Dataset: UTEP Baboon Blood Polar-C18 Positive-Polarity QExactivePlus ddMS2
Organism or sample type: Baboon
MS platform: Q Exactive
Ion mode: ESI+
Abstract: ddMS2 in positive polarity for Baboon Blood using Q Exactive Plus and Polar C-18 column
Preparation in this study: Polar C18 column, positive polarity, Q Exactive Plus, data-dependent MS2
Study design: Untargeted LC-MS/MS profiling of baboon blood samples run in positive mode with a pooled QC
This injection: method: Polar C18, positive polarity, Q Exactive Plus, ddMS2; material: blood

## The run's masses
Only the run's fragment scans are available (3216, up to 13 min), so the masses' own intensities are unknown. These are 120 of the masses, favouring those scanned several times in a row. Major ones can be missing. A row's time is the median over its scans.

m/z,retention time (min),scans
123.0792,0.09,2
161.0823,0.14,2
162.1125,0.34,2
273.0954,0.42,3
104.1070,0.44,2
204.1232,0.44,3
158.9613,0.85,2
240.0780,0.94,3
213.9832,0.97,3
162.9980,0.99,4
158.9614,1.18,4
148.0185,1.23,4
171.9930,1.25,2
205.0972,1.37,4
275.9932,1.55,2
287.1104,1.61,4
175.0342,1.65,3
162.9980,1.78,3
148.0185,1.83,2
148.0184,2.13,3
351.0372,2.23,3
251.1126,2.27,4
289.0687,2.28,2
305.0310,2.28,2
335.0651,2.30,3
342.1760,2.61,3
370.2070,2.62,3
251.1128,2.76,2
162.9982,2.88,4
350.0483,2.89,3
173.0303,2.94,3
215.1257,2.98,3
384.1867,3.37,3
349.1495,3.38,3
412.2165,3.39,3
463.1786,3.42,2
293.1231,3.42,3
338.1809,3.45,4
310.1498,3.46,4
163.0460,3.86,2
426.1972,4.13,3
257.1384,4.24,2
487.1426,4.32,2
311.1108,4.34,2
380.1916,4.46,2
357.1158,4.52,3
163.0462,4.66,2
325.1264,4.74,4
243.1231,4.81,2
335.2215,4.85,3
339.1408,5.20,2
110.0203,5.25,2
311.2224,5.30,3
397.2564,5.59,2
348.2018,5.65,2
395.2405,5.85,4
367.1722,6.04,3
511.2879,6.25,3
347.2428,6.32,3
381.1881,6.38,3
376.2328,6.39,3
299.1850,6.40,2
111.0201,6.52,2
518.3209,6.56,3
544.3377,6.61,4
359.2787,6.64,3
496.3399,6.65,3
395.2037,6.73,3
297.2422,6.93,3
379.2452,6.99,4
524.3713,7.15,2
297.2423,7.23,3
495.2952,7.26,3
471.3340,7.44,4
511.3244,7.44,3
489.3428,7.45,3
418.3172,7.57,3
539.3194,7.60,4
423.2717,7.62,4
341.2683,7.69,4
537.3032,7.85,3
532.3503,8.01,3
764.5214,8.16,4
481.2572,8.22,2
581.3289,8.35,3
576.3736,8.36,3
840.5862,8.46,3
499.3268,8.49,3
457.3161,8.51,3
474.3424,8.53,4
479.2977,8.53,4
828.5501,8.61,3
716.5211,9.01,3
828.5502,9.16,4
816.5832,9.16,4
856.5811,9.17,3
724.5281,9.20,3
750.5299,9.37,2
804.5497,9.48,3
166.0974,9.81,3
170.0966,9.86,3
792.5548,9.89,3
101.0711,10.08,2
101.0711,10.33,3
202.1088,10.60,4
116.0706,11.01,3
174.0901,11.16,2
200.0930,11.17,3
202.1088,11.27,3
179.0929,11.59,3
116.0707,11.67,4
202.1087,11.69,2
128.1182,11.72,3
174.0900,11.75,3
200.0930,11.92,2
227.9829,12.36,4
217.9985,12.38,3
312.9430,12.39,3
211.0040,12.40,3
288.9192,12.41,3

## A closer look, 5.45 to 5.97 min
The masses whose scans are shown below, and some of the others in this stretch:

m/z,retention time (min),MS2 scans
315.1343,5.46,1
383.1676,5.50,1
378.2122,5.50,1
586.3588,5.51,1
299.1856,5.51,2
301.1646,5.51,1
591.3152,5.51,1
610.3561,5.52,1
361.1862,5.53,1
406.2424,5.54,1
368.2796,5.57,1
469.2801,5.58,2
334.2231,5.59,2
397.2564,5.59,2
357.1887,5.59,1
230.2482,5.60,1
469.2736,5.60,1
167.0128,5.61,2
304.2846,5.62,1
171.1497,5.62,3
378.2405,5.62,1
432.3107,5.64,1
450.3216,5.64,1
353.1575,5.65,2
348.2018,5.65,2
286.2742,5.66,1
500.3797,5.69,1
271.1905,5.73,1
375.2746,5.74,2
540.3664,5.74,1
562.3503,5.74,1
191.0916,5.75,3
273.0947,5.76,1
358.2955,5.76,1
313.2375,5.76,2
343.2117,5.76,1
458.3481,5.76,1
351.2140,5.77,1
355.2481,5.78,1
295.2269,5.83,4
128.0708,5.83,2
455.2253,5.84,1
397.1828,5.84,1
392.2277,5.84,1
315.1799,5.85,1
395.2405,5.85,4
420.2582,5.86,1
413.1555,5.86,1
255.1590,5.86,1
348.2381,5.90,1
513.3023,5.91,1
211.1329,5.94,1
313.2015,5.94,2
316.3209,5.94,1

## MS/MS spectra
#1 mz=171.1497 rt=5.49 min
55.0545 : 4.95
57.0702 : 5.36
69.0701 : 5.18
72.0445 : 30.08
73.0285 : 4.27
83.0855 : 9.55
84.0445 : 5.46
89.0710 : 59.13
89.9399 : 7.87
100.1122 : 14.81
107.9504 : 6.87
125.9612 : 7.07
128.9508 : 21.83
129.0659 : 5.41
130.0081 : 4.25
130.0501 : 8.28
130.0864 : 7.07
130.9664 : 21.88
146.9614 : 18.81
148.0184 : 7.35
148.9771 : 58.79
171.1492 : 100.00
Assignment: Tentatively 3-Cyclohexyl-1,1-dimethylurea, CN(C)C(=O)NC1CCCCC1 or a related isomer (C9H18N2O, [M+H]+).

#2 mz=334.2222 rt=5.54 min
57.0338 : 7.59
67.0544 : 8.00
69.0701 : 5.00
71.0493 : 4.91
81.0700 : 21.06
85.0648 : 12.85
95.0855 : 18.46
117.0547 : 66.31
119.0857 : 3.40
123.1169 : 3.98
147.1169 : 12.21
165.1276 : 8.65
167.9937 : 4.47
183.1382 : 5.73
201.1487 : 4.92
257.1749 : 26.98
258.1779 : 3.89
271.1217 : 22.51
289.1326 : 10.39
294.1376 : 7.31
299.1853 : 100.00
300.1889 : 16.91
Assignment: Tentative composition C16H32NO6+. Another ion of the same compound would help confirm this. Estimated probability 0.69.
Fragment ions: 299.1853 C16H27O5+ loss of H2O + NH3; 257.1749 C14H25O4+ loss of C2H7NO2; 201.1487 C11H21O3+ loss of C5H11NO3; 183.1382 C11H19O2+ loss of C5H13NO4; 165.1276 C11H17O+; 147.1169 C11H15+; 117.0547 C5H9O3+; 95.0855 C7H11+; 85.0648 C5H9O+; 81.0700 C6H9+; 71.0493 C4H7O+; 69.0701 C5H9+; 67.0544 C5H7+; 57.0338 C3H5O+

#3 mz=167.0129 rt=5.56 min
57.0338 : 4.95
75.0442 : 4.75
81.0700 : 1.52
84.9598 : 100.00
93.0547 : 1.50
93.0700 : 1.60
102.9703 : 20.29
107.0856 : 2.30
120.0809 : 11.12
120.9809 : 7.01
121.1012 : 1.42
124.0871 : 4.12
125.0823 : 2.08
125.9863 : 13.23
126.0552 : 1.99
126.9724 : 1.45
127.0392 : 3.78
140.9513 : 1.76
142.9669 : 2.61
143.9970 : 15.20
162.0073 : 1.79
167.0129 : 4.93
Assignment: Likely inorganic or metal-containing ion. Estimated probability 0.80.

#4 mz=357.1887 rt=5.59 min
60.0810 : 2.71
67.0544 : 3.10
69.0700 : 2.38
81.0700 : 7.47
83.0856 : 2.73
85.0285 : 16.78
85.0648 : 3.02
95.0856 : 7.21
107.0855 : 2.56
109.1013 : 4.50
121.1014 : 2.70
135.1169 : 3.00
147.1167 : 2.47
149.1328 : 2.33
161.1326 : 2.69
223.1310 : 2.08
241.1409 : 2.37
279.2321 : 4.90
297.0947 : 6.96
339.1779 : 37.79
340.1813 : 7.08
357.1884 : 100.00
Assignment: Tentative formulas, best first: C16H30NaO7+, score 0.32; C22H29O2S+, score 0.17. Mass differences fit H2O to 339.1779. Low-mass fragments fit 161.1326 C12H17+, 149.1328 C11H17+, 147.1167 C11H15+, 135.1169 C10H15+, 121.1014 C9H13+, 109.1013 C8H13+, 107.0855 C8H11+, 95.0856 C7H11+, 85.0648 C5H9O+, 85.0285 C4H5O2+, 83.0856 C6H11+, 81.0700 C6H9+, 69.0700 C5H9+, 67.0544 C5H7+, 60.0810 C3H10N+. Possible markers: 85.0285 (the acylcarnitine marker).

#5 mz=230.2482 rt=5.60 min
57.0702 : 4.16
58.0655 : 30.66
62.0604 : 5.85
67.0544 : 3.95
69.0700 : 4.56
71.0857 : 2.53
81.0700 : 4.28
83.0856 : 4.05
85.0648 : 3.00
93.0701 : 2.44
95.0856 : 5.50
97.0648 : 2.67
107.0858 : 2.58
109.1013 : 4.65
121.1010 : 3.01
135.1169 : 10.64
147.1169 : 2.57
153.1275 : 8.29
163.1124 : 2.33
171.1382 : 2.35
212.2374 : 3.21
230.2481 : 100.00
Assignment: Tentative composition C14H32NO+. Estimated probability 0.84.
Fragment ions: 230.2481 C14H32NO+ (precursor); 212.2374 C14H30N+ loss of H2O; 109.1013 C8H13+; 95.0856 C7H11+; 85.0648 C5H9O+; 83.0856 C6H11+; 81.0700 C6H9+; 71.0857 C5H11+ loss of C9H21NO; 69.0700 C5H9+; 67.0544 C5H7+; 62.0604 C2H8NO+ loss of C12H24; 58.0655 C3H8N+ loss of C11H24O; 57.0702 C4H9+ loss of C10H23NO

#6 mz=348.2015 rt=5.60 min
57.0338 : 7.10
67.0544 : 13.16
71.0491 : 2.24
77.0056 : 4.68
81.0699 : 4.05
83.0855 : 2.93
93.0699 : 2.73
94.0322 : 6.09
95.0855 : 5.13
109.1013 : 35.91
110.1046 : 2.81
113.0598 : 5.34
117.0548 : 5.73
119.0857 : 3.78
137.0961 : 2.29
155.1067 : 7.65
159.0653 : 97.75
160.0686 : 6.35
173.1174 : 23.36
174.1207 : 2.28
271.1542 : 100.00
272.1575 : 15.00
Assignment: Tentative composition C16H30NO7+.
Fragment ions: 271.1542 C14H23O5+ loss of C2H7NO2; 173.1174 C9H17O3+ loss of C7H13NO4; 159.0653 C7H11O4+ loss of C9H19NO3; 155.1067 C9H15O2+ loss of C7H15NO5; 117.0548 C5H9O3+; 113.0598 C6H9O2+; 109.1013 C8H13+; 95.0855 C7H11+; 81.0699 C6H9+; 67.0544 C5H7+; 57.0338 C3H5O+

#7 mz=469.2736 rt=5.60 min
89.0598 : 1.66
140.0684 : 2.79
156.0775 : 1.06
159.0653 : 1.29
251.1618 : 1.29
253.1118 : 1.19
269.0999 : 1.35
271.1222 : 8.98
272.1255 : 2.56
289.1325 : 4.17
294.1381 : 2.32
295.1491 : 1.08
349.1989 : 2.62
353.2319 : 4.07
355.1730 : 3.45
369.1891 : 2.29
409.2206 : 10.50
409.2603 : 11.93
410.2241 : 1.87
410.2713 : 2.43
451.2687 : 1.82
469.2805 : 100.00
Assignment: Low-mass fragments fit 159.0653 C7H11O4+, 89.0598 C4H9O2+.

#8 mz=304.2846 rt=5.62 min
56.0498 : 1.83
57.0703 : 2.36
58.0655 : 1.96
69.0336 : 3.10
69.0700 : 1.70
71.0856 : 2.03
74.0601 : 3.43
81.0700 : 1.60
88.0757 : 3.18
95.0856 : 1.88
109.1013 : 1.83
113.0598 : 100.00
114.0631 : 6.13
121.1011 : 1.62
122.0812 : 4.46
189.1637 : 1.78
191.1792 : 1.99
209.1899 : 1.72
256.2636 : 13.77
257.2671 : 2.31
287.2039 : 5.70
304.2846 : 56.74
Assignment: Tentatively N,N-bis(2-hydroxyethyl)tridecan-1-amine oxide, CCCCCCCCCCCCC[N+]([O-])(CCO)CCO or a related isomer (C17H37NO3, [M+H]+). Estimated probability 0.58.
Fragment ions: 304.2846 C17H38NO3+ (precursor); 256.2636 C16H34NO+ loss of CH4O2; 122.0812 C4H12NO3+ loss of C13H26; 113.0598 C6H9O2+

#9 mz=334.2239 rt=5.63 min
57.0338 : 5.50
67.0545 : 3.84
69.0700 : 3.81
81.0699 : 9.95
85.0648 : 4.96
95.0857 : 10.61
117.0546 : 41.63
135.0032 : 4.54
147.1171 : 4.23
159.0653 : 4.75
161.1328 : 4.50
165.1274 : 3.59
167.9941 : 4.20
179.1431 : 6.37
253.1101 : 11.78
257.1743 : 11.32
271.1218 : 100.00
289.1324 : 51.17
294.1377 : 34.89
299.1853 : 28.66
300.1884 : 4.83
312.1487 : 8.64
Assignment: Low-mass fragments fit 117.0546 C5H9O3+, 95.0857 C7H11+, 81.0699 C6H9+, 57.0338 C3H5O+.

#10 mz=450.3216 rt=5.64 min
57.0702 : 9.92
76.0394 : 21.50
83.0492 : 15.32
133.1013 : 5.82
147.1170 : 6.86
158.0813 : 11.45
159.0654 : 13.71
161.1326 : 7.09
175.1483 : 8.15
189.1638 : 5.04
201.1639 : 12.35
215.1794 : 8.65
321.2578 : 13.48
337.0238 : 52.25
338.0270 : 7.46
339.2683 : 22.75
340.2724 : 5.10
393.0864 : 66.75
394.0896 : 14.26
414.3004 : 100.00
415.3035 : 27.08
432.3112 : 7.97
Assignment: [M+H]+ of C26H43NO5; best candidate, uncertain: glycodeoxycholic acid, CC(CCC(=O)NCC(=O)O)C1CCC2C3CCC4CC(O)CCC4(C)C3CC(O)C12C. Estimated probability 0.58. Likely class: Steroids and steroid derivatives.
Fragment ions: 432.3112 C26H42NO4+ loss of H2O; 414.3004 C26H40NO3+ loss of 2 H2O; 339.2683 C24H35O+; 321.2578 C24H33+; 215.1794 C16H23+; 201.1639 C15H21+; 189.1638 C14H21+; 175.1483 C13H19+; 161.1326 C12H17+; 159.0654 C7H11O4+; 158.0813 C7H12NO3+; 147.1170 C11H15+; 133.1013 C10H13+; 83.0492 C5H7O+; 76.0394 C2H6NO2+; 57.0702 C4H9+
Possible structures for C26H43NO5 [M+H]+ (probability): 58% glycodeoxycholic acid, CC(CCC(=O)NCC(=O)O)C1CCC2C3CCC4CC(O)CCC4(C)C3CC(O)C12C; 3% Glycohyodeoxycholic acid, CC(CCC(=O)NCC(=O)O)C1CCC2C3CC(O)C4CC(O)CCC4(C)C3CCC12C; 3% CC(CCC(=O)NCC(=O)O)C1CCC2C3C(O)CC4C(O)CCCC4(C)C3CCC12C; 36% not listed

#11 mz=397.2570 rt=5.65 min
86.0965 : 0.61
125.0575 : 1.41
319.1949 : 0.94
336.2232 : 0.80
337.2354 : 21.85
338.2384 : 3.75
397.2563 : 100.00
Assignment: Likely formula C20H38O6 ([M+Na]+, ion C20H38NaO6+). Estimated probability 0.94.
Fragment ions: 397.2563 C20H38NaO6+ (precursor); 337.2354 C18H34NaO4+ loss of C2H4O2; 125.0575 C5H10NaO2+

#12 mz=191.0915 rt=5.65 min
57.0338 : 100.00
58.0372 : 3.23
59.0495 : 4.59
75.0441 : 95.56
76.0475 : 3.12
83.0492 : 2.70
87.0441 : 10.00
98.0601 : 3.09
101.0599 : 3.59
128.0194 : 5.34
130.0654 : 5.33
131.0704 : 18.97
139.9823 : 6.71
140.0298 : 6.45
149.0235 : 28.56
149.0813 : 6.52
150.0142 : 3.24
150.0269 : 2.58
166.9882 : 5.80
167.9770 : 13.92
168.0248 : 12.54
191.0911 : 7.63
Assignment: Likely formula C8H14O5 ([M+H]+, ion C8H15O5+). Estimated probability 0.78.
Fragment ions: 191.0911 C8H15O5+ (precursor); 149.0813 C6H13O4+ loss of C2H2O; 131.0704 C6H11O3+ loss of C2H4O2; 87.0441 C4H7O2+ loss of C4H8O3; 75.0441 C3H7O2+ loss of C5H8O3; 59.0495 C3H7O+ loss of C5H8O4; 57.0338 C3H5O+ loss of C5H10O4

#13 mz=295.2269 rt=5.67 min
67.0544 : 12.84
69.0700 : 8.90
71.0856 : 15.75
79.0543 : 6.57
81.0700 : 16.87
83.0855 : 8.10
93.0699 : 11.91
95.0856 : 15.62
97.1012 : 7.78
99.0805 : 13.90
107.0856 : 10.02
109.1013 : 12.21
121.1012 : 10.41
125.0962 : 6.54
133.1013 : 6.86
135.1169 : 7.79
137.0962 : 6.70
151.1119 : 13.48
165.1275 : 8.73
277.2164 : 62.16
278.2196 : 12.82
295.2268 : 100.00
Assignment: The ion is C18H31O3+. Estimated probability 1.00.
Fragment ions: 295.2268 C18H31O3+ (precursor); 277.2164 C18H29O2+ loss of H2O; 165.1275 C11H17O+ loss of C7H14O2; 151.1119 C10H15O+ loss of C8H16O2; 137.0962 C9H13O+ loss of C9H18O2; 135.1169 C10H15+ loss of C8H16O3; 133.1013 C10H13+ loss of C8H18O3; 125.0962 C8H13O+ loss of C10H18O2; 121.1012 C9H13+ loss of C9H18O3; 109.1013 C8H13+ loss of C10H18O3; 107.0856 C8H11+ loss of C10H20O3; 99.0805 C6H11O+ loss of C12H20O2; 97.1012 C7H13+ loss of C11H18O3; 95.0856 C7H11+; 93.0699 C7H9+; 83.0855 C6H11+; 81.0700 C6H9+; 79.0543 C6H7+; 71.0856 C5H11+; 69.0700 C5H9+; 67.0544 C5H7+

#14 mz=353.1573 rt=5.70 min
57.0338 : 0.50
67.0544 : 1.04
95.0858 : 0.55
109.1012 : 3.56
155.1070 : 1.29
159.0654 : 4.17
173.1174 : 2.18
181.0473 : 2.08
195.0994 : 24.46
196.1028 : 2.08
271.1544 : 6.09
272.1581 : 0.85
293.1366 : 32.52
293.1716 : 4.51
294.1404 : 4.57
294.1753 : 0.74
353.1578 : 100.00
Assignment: Likely formula C16H26O7 ([M+Na]+, ion C16H26NaO7+). Estimated probability 0.99. Likely class: Glycerolipids.
Fragment ions: 353.1578 C16H26NaO7+ (precursor); 293.1366 C14H22NaO5+ loss of C2H4O2; 271.1544 C14H23O5+ loss of C2H3NaO2; 195.0994 C9H16NaO3+ loss of C7H10O4; 181.0473 C7H10NaO4+ loss of C9H16O3; 173.1174 C9H17O3+ loss of C7H9NaO4; 159.0654 C7H11O4+ loss of C9H15NaO3; 109.1012 C8H13+

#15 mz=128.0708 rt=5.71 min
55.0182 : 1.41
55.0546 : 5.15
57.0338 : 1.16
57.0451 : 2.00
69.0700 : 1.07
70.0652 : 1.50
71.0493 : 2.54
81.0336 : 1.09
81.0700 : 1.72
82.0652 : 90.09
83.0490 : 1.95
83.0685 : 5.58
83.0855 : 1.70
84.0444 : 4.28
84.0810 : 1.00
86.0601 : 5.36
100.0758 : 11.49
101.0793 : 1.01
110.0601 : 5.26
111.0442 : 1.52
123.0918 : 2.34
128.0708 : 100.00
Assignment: The ion is C6H10NO2+. Estimated probability 1.00. Likely class: Carboxylic acids and derivatives.
Fragment ions: 128.0708 C6H10NO2+ (precursor); 110.0601 C6H8NO+ loss of H2O; 100.0758 C5H10NO+ loss of CO; 86.0601 C4H8NO+ loss of C2H2O; 84.0444 C4H6NO+ loss of C2H4O; 82.0652 C5H8N+ loss of CH2O2; 55.0546 C4H7+ loss of C2H3NO2

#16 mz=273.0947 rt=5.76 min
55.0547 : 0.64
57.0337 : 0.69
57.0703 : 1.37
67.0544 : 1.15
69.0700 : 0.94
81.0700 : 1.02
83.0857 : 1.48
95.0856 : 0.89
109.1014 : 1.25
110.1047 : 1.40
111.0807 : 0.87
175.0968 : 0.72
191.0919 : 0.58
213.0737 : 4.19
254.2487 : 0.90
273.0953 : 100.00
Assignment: Mass differences fit C2H4O2 to 213.0737. Low-mass fragments fit 111.0807 C7H11O+, 109.1014 C8H13+, 95.0856 C7H11+, 83.0857 C6H11+, 81.0700 C6H9+, 69.0700 C5H9+, 67.0544 C5H7+, 57.0703 C4H9+, 57.0337 C3H5O+, 55.0547 C4H7+.

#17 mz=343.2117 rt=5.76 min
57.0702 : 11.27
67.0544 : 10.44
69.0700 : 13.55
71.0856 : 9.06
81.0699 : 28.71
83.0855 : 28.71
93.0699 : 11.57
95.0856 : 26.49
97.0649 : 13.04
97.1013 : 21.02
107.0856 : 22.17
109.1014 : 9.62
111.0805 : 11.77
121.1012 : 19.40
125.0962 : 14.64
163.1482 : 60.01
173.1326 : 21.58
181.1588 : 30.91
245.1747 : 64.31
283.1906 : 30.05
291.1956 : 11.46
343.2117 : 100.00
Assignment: Tentative composition C18H31O6+. Estimated probability 0.54.
Fragment ions: 343.2117 C18H31O6+ (precursor); 283.1906 C16H27O4+ loss of C2H4O2; 245.1747 C13H25O4+ loss of C5H6O2; 181.1588 C12H21O+ loss of C6H10O5; 173.1326 C13H17+; 163.1482 C12H19+ loss of C6H12O6; 125.0962 C8H13O+; 121.1012 C9H13+; 111.0805 C7H11O+; 109.1014 C8H13+; 107.0856 C8H11+; 97.1013 C7H13+; 97.0649 C6H9O+; 95.0856 C7H11+; 93.0699 C7H9+; 83.0855 C6H11+; 81.0699 C6H9+; 71.0856 C5H11+; 69.0700 C5H9+; 67.0544 C5H7+; 57.0702 C4H9+
Possible structures for C18H30O6 [M+H]+ (probability): 14% bis(oxiran-2-ylmethyl) dodecanedioate, O=C(CCCCCCCCCCC(=O)OCC1CO1)OCC1CO1; 86% not listed

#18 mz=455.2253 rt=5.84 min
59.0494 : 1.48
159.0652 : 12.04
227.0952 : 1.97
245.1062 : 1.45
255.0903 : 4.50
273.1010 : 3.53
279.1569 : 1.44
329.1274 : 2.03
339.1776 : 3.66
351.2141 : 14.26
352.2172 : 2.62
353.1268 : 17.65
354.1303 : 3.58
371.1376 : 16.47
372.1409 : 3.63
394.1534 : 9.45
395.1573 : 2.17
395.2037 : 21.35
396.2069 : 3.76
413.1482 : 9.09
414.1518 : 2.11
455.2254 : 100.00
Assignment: Likely formula C21H36O9 ([M+Na]+, ion C21H36NaO9+).

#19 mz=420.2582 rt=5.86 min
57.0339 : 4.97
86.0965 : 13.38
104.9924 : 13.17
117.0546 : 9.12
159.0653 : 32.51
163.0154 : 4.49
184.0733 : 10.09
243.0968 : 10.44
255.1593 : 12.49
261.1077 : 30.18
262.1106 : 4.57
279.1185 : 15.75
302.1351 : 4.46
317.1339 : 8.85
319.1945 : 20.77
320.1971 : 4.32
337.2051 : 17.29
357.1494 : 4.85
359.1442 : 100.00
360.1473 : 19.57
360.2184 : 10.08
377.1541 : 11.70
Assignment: Low-mass fragments fit 159.0653 C7H11O4+, 117.0546 C5H9O3+, 86.0965 C5H12N+.

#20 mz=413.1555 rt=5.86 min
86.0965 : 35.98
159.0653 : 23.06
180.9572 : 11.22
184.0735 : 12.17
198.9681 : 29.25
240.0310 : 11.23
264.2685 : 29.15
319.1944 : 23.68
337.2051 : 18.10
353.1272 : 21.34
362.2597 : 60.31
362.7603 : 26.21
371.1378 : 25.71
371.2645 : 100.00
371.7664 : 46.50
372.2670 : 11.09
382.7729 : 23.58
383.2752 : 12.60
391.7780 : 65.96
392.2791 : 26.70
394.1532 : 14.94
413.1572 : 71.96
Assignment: Low-mass fragments fit 159.0653 C7H11O4+, 86.0965 C5H12N+.

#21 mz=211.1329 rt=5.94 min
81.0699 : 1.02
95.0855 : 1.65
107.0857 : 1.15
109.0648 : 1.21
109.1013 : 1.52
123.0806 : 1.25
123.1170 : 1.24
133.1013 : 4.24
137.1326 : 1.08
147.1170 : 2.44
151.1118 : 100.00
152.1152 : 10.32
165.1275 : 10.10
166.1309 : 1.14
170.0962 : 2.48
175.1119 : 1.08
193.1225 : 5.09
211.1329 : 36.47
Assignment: The ion is C12H19O3+. Estimated probability 1.00.
Fragment ions: 211.1329 C12H19O3+ (precursor); 193.1225 C12H17O2+ loss of H2O; 165.1275 C11H17O+ loss of CH2O2; 151.1118 C10H15O+ loss of C2H4O2; 133.1013 C10H13+ loss of C2H6O3

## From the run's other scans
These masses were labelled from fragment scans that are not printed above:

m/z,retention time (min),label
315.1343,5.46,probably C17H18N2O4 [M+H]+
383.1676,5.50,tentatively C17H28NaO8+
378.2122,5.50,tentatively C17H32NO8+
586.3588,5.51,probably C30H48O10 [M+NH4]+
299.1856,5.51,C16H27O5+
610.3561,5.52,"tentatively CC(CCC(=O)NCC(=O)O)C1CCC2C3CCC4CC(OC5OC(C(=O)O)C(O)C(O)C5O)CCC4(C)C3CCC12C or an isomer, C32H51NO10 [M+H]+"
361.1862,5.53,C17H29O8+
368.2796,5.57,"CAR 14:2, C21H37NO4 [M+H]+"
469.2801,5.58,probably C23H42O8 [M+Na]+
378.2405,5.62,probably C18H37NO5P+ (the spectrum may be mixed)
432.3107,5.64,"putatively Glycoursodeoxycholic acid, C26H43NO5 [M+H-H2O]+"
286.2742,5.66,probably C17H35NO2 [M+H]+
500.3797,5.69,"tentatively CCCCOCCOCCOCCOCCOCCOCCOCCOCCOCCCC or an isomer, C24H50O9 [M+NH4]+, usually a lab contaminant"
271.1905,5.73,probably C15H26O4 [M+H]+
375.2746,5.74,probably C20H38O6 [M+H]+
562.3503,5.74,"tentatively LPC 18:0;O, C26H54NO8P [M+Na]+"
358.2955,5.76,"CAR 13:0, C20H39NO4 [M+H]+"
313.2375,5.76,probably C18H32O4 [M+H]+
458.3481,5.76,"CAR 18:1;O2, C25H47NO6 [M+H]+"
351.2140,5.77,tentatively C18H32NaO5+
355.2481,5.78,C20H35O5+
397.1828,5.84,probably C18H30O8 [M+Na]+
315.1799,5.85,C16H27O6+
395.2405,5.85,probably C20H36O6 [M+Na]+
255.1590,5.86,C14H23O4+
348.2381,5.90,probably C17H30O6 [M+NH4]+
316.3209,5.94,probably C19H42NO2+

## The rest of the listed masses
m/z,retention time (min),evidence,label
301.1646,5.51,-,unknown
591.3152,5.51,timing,probably [M+Na]+ of the molecule that gives 586.3588 (C30H48O10)
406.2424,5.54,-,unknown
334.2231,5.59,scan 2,tentatively C16H32NO6+
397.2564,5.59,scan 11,probably C20H38O6 [M+Na]+
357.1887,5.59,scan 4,unknown
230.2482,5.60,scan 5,tentatively C14H32NO+
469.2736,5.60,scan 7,unknown
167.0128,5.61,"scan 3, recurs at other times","probably an inorganic or metal-containing ion (perhaps background, or a peak's tail)"
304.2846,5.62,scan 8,"tentatively N,N-bis(2-hydroxyethyl)tridecan-1-amine oxide or an isomer, C17H37NO3 [M+H]+, usually a lab contaminant"
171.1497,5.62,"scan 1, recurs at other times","tentatively 3-Cyclohexyl-1,1-dimethylurea or an isomer, C9H18N2O [M+H]+ (perhaps background, or a peak's tail)"
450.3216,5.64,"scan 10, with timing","tentatively glycodeoxycholic acid, C26H43NO5 [M+H]+, though it may just be [M+H]+ of the molecule that gives 432.3107 (putatively Glycoursodeoxycholic acid)"
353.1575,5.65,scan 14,probably C16H26O7 [M+Na]+
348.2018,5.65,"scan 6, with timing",probably [M+NH4]+ of the molecule that gives 353.1575 (C16H26O7)
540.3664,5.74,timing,probably [M+H]+ of the molecule that gives 562.3503 (tentatively LPC 18:0;O)
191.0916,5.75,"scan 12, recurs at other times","probably C8H14O5 [M+H]+ (perhaps background, or a peak's tail)"
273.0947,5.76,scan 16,unknown
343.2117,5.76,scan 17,tentatively C18H31O6+
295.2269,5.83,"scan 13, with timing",probably [M+H-H2O]+ of the molecule that gives 313.2375 (C18H32O4)
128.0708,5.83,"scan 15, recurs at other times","C6H10NO2+ (perhaps background, or a peak's tail)"
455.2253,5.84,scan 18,probably C21H36O9 [M+Na]+
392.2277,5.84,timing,probably [M+NH4]+ of the molecule that gives 397.1828 (C18H30O8)
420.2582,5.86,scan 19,unknown
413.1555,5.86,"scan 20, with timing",probably [M+K]+ of the molecule that gives 397.1828 (C18H30O8)
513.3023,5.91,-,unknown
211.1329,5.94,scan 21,C12H19O3+
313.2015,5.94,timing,probably [M+H-H2O]+ of the molecule that gives 348.2381 (C17H30O6)

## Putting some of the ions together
- At 5.51 min, 2 masses probably come from one molecule, C30H48O10: 586.3588 [M+NH4]+ and 591.3152 [M+Na]+.
- At 5.65 min, 2 masses probably come from one molecule, C16H26O7: 353.1575 [M+Na]+ and 348.2018 [M+NH4]+.
- At 5.74 min, 2 masses probably come from one molecule, tentatively LPC 18:0;O (C26H54NO8P): 562.3503 [M+Na]+ and 540.3664 [M+H]+.
- At 5.76 min, 2 masses probably come from one molecule, C18H32O4: 313.2375 [M+H]+ and 295.2269 [M+H-H2O]+.
- At 5.84 min, 3 masses probably come from one molecule, C18H30O8: 397.1828 [M+Na]+, 392.2277 [M+NH4]+ and 413.1555 [M+K]+.
- At 5.90 min, 2 masses probably come from one molecule, C17H30O6: 348.2381 [M+NH4]+ and 313.2015 [M+H-H2O]+.